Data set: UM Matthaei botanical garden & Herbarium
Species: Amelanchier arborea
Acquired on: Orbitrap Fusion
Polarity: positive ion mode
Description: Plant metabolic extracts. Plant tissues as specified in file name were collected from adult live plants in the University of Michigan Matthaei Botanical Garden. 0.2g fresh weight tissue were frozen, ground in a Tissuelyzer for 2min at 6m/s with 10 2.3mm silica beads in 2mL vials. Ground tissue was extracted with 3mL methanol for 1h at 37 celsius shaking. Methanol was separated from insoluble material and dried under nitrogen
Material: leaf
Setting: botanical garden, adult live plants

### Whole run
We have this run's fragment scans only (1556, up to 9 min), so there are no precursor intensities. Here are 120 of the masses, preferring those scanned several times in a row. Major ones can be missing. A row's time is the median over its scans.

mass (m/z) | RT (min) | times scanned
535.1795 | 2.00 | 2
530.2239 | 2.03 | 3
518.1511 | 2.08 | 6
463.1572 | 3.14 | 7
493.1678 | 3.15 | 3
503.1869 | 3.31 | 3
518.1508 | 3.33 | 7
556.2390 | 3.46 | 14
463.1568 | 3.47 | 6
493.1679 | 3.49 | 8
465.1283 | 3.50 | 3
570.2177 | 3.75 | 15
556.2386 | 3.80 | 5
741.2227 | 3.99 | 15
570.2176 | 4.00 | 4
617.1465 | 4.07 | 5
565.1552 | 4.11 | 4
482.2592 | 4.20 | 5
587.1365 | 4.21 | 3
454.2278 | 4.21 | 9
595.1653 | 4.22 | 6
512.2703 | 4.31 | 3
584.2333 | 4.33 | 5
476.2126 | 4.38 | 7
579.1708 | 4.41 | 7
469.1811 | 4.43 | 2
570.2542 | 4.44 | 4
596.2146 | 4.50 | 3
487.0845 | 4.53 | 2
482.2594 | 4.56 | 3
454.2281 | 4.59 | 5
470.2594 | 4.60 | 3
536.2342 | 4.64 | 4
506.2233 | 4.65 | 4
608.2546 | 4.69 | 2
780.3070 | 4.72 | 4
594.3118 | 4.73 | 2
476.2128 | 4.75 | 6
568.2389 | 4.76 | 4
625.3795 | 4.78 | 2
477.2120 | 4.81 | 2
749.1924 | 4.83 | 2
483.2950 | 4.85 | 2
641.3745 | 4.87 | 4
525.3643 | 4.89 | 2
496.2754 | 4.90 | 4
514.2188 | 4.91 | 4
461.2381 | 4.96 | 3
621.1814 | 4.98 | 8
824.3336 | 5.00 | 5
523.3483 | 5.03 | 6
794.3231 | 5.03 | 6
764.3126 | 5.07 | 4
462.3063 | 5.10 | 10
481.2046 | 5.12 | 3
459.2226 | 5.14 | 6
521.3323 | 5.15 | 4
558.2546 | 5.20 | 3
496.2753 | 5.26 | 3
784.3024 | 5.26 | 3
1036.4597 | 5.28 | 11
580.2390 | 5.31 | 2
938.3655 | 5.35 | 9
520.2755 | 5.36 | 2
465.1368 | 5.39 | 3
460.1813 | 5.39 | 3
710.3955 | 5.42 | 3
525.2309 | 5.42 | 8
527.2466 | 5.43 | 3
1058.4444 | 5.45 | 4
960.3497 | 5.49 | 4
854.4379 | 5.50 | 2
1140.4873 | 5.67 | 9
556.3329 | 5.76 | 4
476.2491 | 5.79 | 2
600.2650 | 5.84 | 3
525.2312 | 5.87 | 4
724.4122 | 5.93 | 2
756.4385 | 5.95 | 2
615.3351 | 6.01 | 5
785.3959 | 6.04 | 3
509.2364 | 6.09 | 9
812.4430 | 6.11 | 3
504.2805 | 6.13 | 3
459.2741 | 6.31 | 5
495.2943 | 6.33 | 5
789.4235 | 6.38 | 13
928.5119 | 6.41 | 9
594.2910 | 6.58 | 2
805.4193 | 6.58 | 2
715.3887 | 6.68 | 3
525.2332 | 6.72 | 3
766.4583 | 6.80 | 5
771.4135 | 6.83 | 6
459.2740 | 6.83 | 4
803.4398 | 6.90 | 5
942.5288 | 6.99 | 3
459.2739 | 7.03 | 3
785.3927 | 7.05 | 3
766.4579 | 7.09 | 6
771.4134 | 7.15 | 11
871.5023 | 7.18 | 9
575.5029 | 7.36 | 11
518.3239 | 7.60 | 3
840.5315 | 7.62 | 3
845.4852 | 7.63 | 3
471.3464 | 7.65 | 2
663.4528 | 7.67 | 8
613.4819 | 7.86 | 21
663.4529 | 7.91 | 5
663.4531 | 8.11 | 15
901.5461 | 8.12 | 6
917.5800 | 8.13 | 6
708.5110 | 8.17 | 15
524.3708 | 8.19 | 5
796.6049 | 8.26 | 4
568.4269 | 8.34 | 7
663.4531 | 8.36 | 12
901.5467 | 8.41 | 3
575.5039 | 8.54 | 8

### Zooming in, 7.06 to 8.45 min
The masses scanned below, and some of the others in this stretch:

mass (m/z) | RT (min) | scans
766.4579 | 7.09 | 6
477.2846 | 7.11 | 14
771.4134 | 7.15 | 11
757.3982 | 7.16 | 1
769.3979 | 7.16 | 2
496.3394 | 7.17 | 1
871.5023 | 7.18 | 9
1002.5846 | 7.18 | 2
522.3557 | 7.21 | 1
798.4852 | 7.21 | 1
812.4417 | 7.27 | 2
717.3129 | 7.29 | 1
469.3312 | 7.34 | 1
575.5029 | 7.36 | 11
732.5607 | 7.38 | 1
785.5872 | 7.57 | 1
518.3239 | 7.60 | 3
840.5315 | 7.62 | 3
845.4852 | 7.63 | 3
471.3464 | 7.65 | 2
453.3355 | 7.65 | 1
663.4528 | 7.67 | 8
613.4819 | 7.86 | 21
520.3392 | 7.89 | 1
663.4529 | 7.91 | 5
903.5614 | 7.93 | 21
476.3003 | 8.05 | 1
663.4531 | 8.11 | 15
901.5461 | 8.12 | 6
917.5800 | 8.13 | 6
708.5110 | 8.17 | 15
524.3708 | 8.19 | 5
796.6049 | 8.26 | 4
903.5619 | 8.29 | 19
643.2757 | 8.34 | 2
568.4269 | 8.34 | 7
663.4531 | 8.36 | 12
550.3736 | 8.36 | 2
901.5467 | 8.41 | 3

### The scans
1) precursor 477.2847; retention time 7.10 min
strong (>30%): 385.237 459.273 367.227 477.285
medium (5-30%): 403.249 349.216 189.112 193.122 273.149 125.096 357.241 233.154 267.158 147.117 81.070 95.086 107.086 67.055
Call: Composition C27H41O7+; not identified further.
Peak formulas, by exact mass: 67.055 = C5H7+ | 81.070 = C6H9+ | 95.086 = C7H11+ | 107.086 = C8H11+ | 125.096 = C8H13O+ | 147.117 = C11H15+ | 189.112 = C9H17O4+ | 193.122 = C12H17O2+ | 233.154 = C15H21O2+ | 273.149 = C17H21O3+ | 349.216 = C24H29O2+ | 367.227 = C24H31O3+ | 385.237 = C24H33O4+ loss of C3H8O3 | 403.249 = C24H35O5+ loss of C3H6O2 | 459.273 = C27H39O6+ loss of H2O | 477.285 = precursor

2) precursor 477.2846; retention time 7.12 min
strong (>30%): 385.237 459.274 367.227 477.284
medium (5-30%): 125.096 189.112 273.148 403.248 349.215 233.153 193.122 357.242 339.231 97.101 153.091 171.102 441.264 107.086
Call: Composition C27H41O7+; not identified further.
Peak formulas, by exact mass: 97.101 = C7H13+ | 107.086 = C8H11+ | 125.096 = C8H13O+ | 153.091 = C9H13O2+ | 171.102 = C9H15O3+ | 189.112 = C9H17O4+ | 193.122 = C12H17O2+ | 233.153 = C15H21O2+ | 273.148 = C17H21O3+ | 339.231 = C23H31O2+ | 349.215 = C24H29O2+ | 357.242 = C23H33O3+ | 367.227 = C24H31O3+ | 385.237 = C24H33O4+ loss of C3H8O3 | 403.248 = C24H35O5+ loss of C3H6O2 | 441.264 = C27H37O5+ loss of 2 H2O | 459.274 = C27H39O6+ loss of H2O | 477.284 = precursor

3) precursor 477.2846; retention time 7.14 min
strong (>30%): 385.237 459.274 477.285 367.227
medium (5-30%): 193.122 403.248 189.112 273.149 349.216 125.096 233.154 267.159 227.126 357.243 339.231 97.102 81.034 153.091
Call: Composition C27H41O7+; not identified further.
Peak formulas, by exact mass: 81.034 = C5H5O+ | 97.102 = C7H13+ | 125.096 = C8H13O+ | 153.091 = C9H13O2+ | 189.112 = C9H17O4+ | 193.122 = C12H17O2+ | 233.154 = C15H21O2+ | 267.159 = C15H23O4+ | 273.149 = C17H21O3+ | 349.216 = C24H29O2+ | 357.243 = C23H33O3+ | 367.227 = C24H31O3+ | 385.237 = C24H33O4+ loss of C3H8O3 | 403.248 = C24H35O5+ loss of C3H6O2 | 459.274 = C27H39O6+ loss of H2O | 477.285 = precursor

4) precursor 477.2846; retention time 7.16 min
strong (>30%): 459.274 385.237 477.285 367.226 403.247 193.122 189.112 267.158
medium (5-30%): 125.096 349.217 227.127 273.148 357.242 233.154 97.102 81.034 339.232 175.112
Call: Composition C27H41O7+; not identified further.
Peak formulas, by exact mass: 81.034 = C5H5O+ | 97.102 = C7H13+ | 125.096 = C8H13O+ | 175.112 = C12H15O+ | 189.112 = C9H17O4+ | 193.122 = C12H17O2+ | 233.154 = C15H21O2+ | 267.158 = C15H23O4+ | 273.148 = C17H21O3+ | 339.232 = C23H31O2+ | 349.217 = C24H29O2+ | 357.242 = C23H33O3+ | 367.226 = C24H31O3+ | 385.237 = C24H33O4+ loss of C3H8O3 | 403.247 = C24H35O5+ loss of C3H6O2 | 459.274 = C27H39O6+ loss of H2O | 477.285 = precursor

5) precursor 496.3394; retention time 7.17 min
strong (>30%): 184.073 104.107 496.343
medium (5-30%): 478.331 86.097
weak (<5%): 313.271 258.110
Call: LPC 16:0, C24H50NO7P, [M+H]+; lysophosphatidylcholine by its class-specific fragments.
Peak formulas, by exact mass: 86.097 = C5H12N+ | 104.107 = C5H14NO+ | 184.073 = C5H15NO4P+ | 478.331 = C24H49NO6P+ loss of H2O | 496.343 = precursor

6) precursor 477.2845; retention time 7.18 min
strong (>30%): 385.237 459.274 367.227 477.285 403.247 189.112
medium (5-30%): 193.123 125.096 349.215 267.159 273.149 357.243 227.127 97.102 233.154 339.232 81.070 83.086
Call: Composition C27H41O7+; not identified further.
Peak formulas, by exact mass: 81.070 = C6H9+ | 83.086 = C6H11+ | 97.102 = C7H13+ | 125.096 = C8H13O+ | 189.112 = C9H17O4+ | 193.123 = C12H17O2+ | 227.127 = C12H19O4+ | 233.154 = C15H21O2+ | 267.159 = C15H23O4+ | 273.149 = C17H21O3+ | 339.232 = C23H31O2+ | 349.215 = C24H29O2+ | 357.243 = C23H33O3+ | 367.227 = C24H31O3+ | 385.237 = C24H33O4+ loss of C3H8O3 | 403.247 = C24H35O5+ loss of C3H6O2 | 459.274 = C27H39O6+ loss of H2O | 477.285 = precursor

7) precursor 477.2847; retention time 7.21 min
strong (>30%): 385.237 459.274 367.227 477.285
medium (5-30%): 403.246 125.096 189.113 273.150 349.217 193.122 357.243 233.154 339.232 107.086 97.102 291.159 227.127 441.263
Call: Composition C27H41O7+; not identified further.
Peak formulas, by exact mass: 97.102 = C7H13+ | 107.086 = C8H11+ | 125.096 = C8H13O+ | 189.113 = C9H17O4+ | 193.122 = C12H17O2+ | 227.127 = C12H19O4+ | 233.154 = C15H21O2+ | 273.150 = C17H21O3+ | 291.159 = C17H23O4+ | 339.232 = C23H31O2+ | 349.217 = C24H29O2+ | 357.243 = C23H33O3+ | 367.227 = C24H31O3+ | 385.237 = C24H33O4+ loss of C3H8O3 | 441.263 = C27H37O5+ loss of 2 H2O | 459.274 = C27H39O6+ loss of H2O | 477.285 = precursor

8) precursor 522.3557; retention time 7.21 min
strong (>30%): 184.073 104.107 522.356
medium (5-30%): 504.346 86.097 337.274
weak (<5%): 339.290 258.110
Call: Level 3: LPC 18:1 | C26H52NO7P | [M+H]+.
Peak formulas, by exact mass: 86.097 = C5H12N+ | 104.107 = C5H14NO+ | 184.073 = C5H15NO4P+ | 337.274 = C21H37O3+ | 504.346 = C26H51NO6P+ loss of H2O | 522.356 = precursor

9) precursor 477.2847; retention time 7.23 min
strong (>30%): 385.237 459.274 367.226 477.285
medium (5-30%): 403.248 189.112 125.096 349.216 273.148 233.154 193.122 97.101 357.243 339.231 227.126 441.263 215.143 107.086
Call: Composition C27H41O7+; not identified further.
Peak formulas, by exact mass: 97.101 = C7H13+ | 107.086 = C8H11+ | 125.096 = C8H13O+ | 189.112 = C9H17O4+ | 193.122 = C12H17O2+ | 215.143 = C15H19O+ | 233.154 = C15H21O2+ | 273.148 = C17H21O3+ | 349.216 = C24H29O2+ | 357.243 = C23H33O3+ | 367.226 = C24H31O3+ | 385.237 = C24H33O4+ loss of C3H8O3 | 403.248 = C24H35O5+ loss of C3H6O2 | 441.263 = C27H37O5+ loss of 2 H2O | 459.274 = C27H39O6+ loss of H2O | 477.285 = precursor

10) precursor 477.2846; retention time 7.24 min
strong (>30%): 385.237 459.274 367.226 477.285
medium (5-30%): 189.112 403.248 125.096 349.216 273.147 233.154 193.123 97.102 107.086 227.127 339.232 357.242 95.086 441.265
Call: Composition C27H41O7+; not identified further.
Peak formulas, by exact mass: 95.086 = C7H11+ | 97.102 = C7H13+ | 107.086 = C8H11+ | 125.096 = C8H13O+ | 189.112 = C9H17O4+ | 193.123 = C12H17O2+ | 227.127 = C12H19O4+ | 233.154 = C15H21O2+ | 339.232 = C23H31O2+ | 349.216 = C24H29O2+ | 357.242 = C23H33O3+ | 367.226 = C24H31O3+ | 385.237 = C24H33O4+ loss of C3H8O3 | 403.248 = C24H35O5+ loss of C3H6O2 | 441.265 = C27H37O5+ loss of 2 H2O | 459.274 = C27H39O6+ loss of H2O | 477.285 = precursor

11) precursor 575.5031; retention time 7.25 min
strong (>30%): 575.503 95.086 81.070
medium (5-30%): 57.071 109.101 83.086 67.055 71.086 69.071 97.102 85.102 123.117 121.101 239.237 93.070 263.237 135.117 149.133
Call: Likely formula C37H68O5 ([M+H-H2O]+, ion C37H67O4+). Class: Glycerolipids.
Peak formulas, by exact mass: 57.071 = C4H9+ | 67.055 = C5H7+ | 69.071 = C5H9+ | 71.086 = C5H11+ | 81.070 = C6H9+ | 83.086 = C6H11+ | 85.102 = C6H13+ | 93.070 = C7H9+ | 95.086 = C7H11+ | 97.102 = C7H13+ | 109.101 = C8H13+ | 121.101 = C9H13+ | 123.117 = C9H15+ | 135.117 = C10H15+ | 149.133 = C11H17+ | 239.237 = C16H31O+ | 263.237 = C18H31O+ | 575.503 = precursor

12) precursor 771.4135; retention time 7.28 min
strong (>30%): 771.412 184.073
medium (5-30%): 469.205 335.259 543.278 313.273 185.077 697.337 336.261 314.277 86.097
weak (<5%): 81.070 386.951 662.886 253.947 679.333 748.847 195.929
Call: Low-mass fragments fit 86.097 C5H12N+, 81.070 C6H9+. No confident formula. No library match.

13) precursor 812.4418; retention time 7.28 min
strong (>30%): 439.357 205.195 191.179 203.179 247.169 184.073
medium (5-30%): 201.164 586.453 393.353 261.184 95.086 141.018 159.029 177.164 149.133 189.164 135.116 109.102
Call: Low-mass fragments fit 159.029 C6H7O5+, 149.133 C11H17+, 141.018 C6H5O4+, 135.116 C10H15+, 109.102 C8H13+, 95.086 C7H11+. No confident formula. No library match.

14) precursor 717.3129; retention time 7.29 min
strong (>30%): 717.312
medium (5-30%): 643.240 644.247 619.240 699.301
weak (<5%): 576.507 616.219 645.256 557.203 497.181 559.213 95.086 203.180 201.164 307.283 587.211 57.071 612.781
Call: Precursor loses H2O to 699.301. Low-mass fragments fit 95.086 C7H11+. Candidate ion formulas, none certain: C38H45N4O10+, score 0.31. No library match.

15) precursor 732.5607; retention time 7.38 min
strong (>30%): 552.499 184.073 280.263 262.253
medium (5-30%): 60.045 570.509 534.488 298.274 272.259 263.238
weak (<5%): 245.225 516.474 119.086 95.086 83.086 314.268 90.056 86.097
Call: Precursor loses C6H10O5 to 570.509, C6H12O6 to 552.499. No confident formula. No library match.

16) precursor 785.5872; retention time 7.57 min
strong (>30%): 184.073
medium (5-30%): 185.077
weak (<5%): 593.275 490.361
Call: Likely the lipid PC 36:3 (C44H82NO8P, [M+H]+). What was isolated is the M+1 isotope of that ion.

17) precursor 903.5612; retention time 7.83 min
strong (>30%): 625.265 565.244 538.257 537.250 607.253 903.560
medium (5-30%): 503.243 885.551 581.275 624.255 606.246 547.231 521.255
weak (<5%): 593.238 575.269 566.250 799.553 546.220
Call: Tentatively C=Cc1c(C)c2cc3nc(c4c5nc(cc6[nH]c(cc1[nH]2)c(C)c6CC)C(C)=C5C(=O)OC4(O)C(=O)OC)C(CCC(=O)OCC=C(C)CCCC(C)CCCC(C)CCCC(C)C)C3C or a related isomer (C55H74N4O7, [M+H]+). Class: Tetrapyrroles and derivatives.
Peak formulas, by exact mass: 537.250 = C32H33N4O4+ | 547.231 = C30H33N3O7+• | 565.244 = C33H33N4O5+ | 581.275 = C34H37N4O5+ | 606.246 = C35H34N4O6+• | 607.253 = C35H35N4O6+ | 625.265 = C35H37N4O7+ | 885.551 = C55H73N4O6+ loss of H2O | 903.560 = precursor

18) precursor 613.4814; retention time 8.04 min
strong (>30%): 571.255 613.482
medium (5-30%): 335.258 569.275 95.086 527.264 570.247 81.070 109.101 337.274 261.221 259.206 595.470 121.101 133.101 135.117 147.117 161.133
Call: Composition C39H65O5+; not identified further.

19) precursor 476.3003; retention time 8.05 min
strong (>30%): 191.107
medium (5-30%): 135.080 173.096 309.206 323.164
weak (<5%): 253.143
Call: Composition C27H42NO6+; not identified further. Class: Benzene and substituted derivatives.
Peak formulas, by exact mass: 135.080 = C9H11O+ | 173.096 = C12H13O+ | 191.107 = C12H15O2+ | 309.206 = C18H29O4+

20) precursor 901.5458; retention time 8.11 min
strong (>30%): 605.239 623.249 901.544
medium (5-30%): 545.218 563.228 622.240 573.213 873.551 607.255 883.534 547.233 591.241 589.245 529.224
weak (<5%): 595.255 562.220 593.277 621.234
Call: Tentative composition C55H73N4O7+.
Peak formulas, by exact mass: 545.218 = C33H29N4O4+ | 547.233 = C33H31N4O4+ | 563.228 = C33H31N4O5+ | 573.213 = C34H29N4O5+ | 589.245 = C35H33N4O5+ | 605.239 = C35H33N4O6+ | 607.255 = C35H35N4O6+ | 623.249 = C35H35N4O7+ | 873.551 = C54H73N4O6+ loss of CO | 883.534 = C55H71N4O6+ loss of H2O | 901.544 = precursor
Candidates for C55H72N4O7 [M+H]+, with the chance of each: 0.43 C=Cc1c(C)c2cc3nc(c4c5[nH]c(cc6nc(cc1[nH]2)C(C=O)=C6CC)c(C)c5C(=O)C4(O)C(=O)OC)C(CCC(=O)OCC=C(C)CCCC(C)CCCC(C)CCCC(C)C)C3C | 0.57 none of these

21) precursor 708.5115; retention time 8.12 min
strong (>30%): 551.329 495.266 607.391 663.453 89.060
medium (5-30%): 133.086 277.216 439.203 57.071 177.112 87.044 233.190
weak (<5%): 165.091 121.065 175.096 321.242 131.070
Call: Precursor loses C2H7N to 663.453. Low-mass fragments fit 133.086 C6H13O3+, 89.060 C4H9O2+, 87.044 C4H7O2+. No confident formula. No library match.

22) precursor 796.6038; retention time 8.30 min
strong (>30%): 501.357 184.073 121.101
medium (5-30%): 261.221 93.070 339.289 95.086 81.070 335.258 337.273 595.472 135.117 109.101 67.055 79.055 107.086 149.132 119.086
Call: Low-mass fragments fit 149.132 C11H17+, 135.117 C10H15+, 121.101 C9H13+, 119.086 C9H11+, 109.101 C8H13+, 107.086 C8H11+, 95.086 C7H11+, 93.070 C7H9+, 81.070 C6H9+. No confident formula. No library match.

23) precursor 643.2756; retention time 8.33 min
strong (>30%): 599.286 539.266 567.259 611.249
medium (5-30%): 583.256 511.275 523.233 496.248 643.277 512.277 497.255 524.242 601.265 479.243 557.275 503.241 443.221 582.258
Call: Precursor loses CH4O to 611.249, C2H2O to 601.265, CO2 to 599.286, C2H4O2 to 583.256. No confident formula. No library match.

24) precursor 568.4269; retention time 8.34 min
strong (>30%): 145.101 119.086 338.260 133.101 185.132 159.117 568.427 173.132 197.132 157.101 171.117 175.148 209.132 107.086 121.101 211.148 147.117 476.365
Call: Low-mass fragments fit 173.132 C13H17+, 171.117 C13H15+, 159.117 C12H15+, 157.101 C12H13+, 147.117 C11H15+, 145.101 C11H13+, 133.101 C10H13+, 121.101 C9H13+, 119.086 C9H11+, 107.086 C8H11+. Candidate ion formulas, none certain: C36H59NO2P+, score 0.13. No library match.

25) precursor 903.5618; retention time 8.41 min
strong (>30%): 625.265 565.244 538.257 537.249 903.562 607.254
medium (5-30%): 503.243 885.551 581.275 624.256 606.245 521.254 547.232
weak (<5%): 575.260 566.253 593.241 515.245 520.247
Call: Tentatively C=Cc1c(C)c2cc3nc(c4c5nc(cc6[nH]c(cc1[nH]2)c(C)c6CC)C(C)=C5C(=O)OC4(O)C(=O)OC)C(CCC(=O)OCC=C(C)CCCC(C)CCCC(C)CCCC(C)C)C3C or a related isomer (C55H74N4O7, [M+H]+). Class: Tetrapyrroles and derivatives.
Peak formulas, by exact mass: 537.249 = C32H33N4O4+ | 547.232 = C30H33N3O7+• | 565.244 = C33H33N4O5+ | 581.275 = C34H37N4O5+ | 607.254 = C35H35N4O6+ | 624.256 = C35H36N4O7+• | 625.265 = C35H37N4O7+ | 885.551 = C55H73N4O6+ loss of H2O | 903.562 = precursor

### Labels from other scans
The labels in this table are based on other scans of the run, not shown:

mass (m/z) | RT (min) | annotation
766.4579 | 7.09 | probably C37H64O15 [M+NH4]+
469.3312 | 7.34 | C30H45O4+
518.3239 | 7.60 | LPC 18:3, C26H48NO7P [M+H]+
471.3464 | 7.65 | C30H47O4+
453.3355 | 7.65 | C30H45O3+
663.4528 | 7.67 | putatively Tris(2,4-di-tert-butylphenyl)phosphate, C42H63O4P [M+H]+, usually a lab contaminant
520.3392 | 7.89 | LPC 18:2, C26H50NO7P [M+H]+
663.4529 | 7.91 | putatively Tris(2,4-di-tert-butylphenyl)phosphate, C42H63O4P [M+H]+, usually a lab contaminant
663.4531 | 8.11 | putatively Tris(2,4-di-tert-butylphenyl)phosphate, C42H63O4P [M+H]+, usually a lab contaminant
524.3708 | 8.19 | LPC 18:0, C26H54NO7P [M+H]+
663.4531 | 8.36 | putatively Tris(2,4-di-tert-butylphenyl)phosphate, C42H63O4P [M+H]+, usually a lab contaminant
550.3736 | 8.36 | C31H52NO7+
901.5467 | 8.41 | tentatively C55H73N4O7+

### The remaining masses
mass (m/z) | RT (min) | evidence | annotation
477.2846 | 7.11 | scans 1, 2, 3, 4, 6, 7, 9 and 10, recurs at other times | C27H41O7+ (perhaps background, or a peak's tail)
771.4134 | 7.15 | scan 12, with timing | probably [M+Na]+ of the molecule that gives 766.4579 (C37H64O15)
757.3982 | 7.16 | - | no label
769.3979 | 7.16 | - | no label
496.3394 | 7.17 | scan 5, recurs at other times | LPC 16:0, C24H50NO7P [M+H]+ (perhaps background, or a peak's tail)
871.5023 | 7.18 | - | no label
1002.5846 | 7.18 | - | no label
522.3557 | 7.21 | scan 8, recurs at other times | LPC 18:1, C26H52NO7P [M+H]+ (perhaps background, or a peak's tail)
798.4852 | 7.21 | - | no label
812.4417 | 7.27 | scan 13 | no label
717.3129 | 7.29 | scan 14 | no label
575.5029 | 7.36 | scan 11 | probably C37H68O5 [M+H-H2O]+
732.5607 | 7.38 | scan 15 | no label
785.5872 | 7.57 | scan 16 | perhaps an isotope peak of C44H83NO8P+
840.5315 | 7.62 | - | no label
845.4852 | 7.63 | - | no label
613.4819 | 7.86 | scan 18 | probably C39H65O5+
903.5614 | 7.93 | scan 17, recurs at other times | tentatively C=Cc1c(C)c2cc3nc(c4c5nc(cc6[nH]c(cc1[nH]2)c(C)c6CC)C(C)=C5C(=O)OC4(O)C(=O)OC)C(CCC(=O)OCC=C(C)CCCC(C)CCCC(C)CCCC(C)C)C3C or an isomer, C55H74N4O7 [M+H]+ (perhaps background, or a peak's tail)
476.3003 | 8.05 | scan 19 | C27H42NO6+
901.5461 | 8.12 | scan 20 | tentatively C55H73N4O7+
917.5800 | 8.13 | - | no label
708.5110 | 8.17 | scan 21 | no label
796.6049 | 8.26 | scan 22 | no label
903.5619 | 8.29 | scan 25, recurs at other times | tentatively C=Cc1c(C)c2cc3nc(c4c5nc(cc6[nH]c(cc1[nH]2)c(C)c6CC)C(C)=C5C(=O)OC4(O)C(=O)OC)C(CCC(=O)OCC=C(C)CCCC(C)CCCC(C)CCCC(C)C)C3C or an isomer, C55H74N4O7 [M+H]+ (perhaps background, or a peak's tail)
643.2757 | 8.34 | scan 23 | no label
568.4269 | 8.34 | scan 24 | no label

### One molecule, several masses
- At 7.09 min, 2 masses probably come from one molecule, C37H64O15: 766.4579 [M+NH4]+ and 771.4134 [M+Na]+.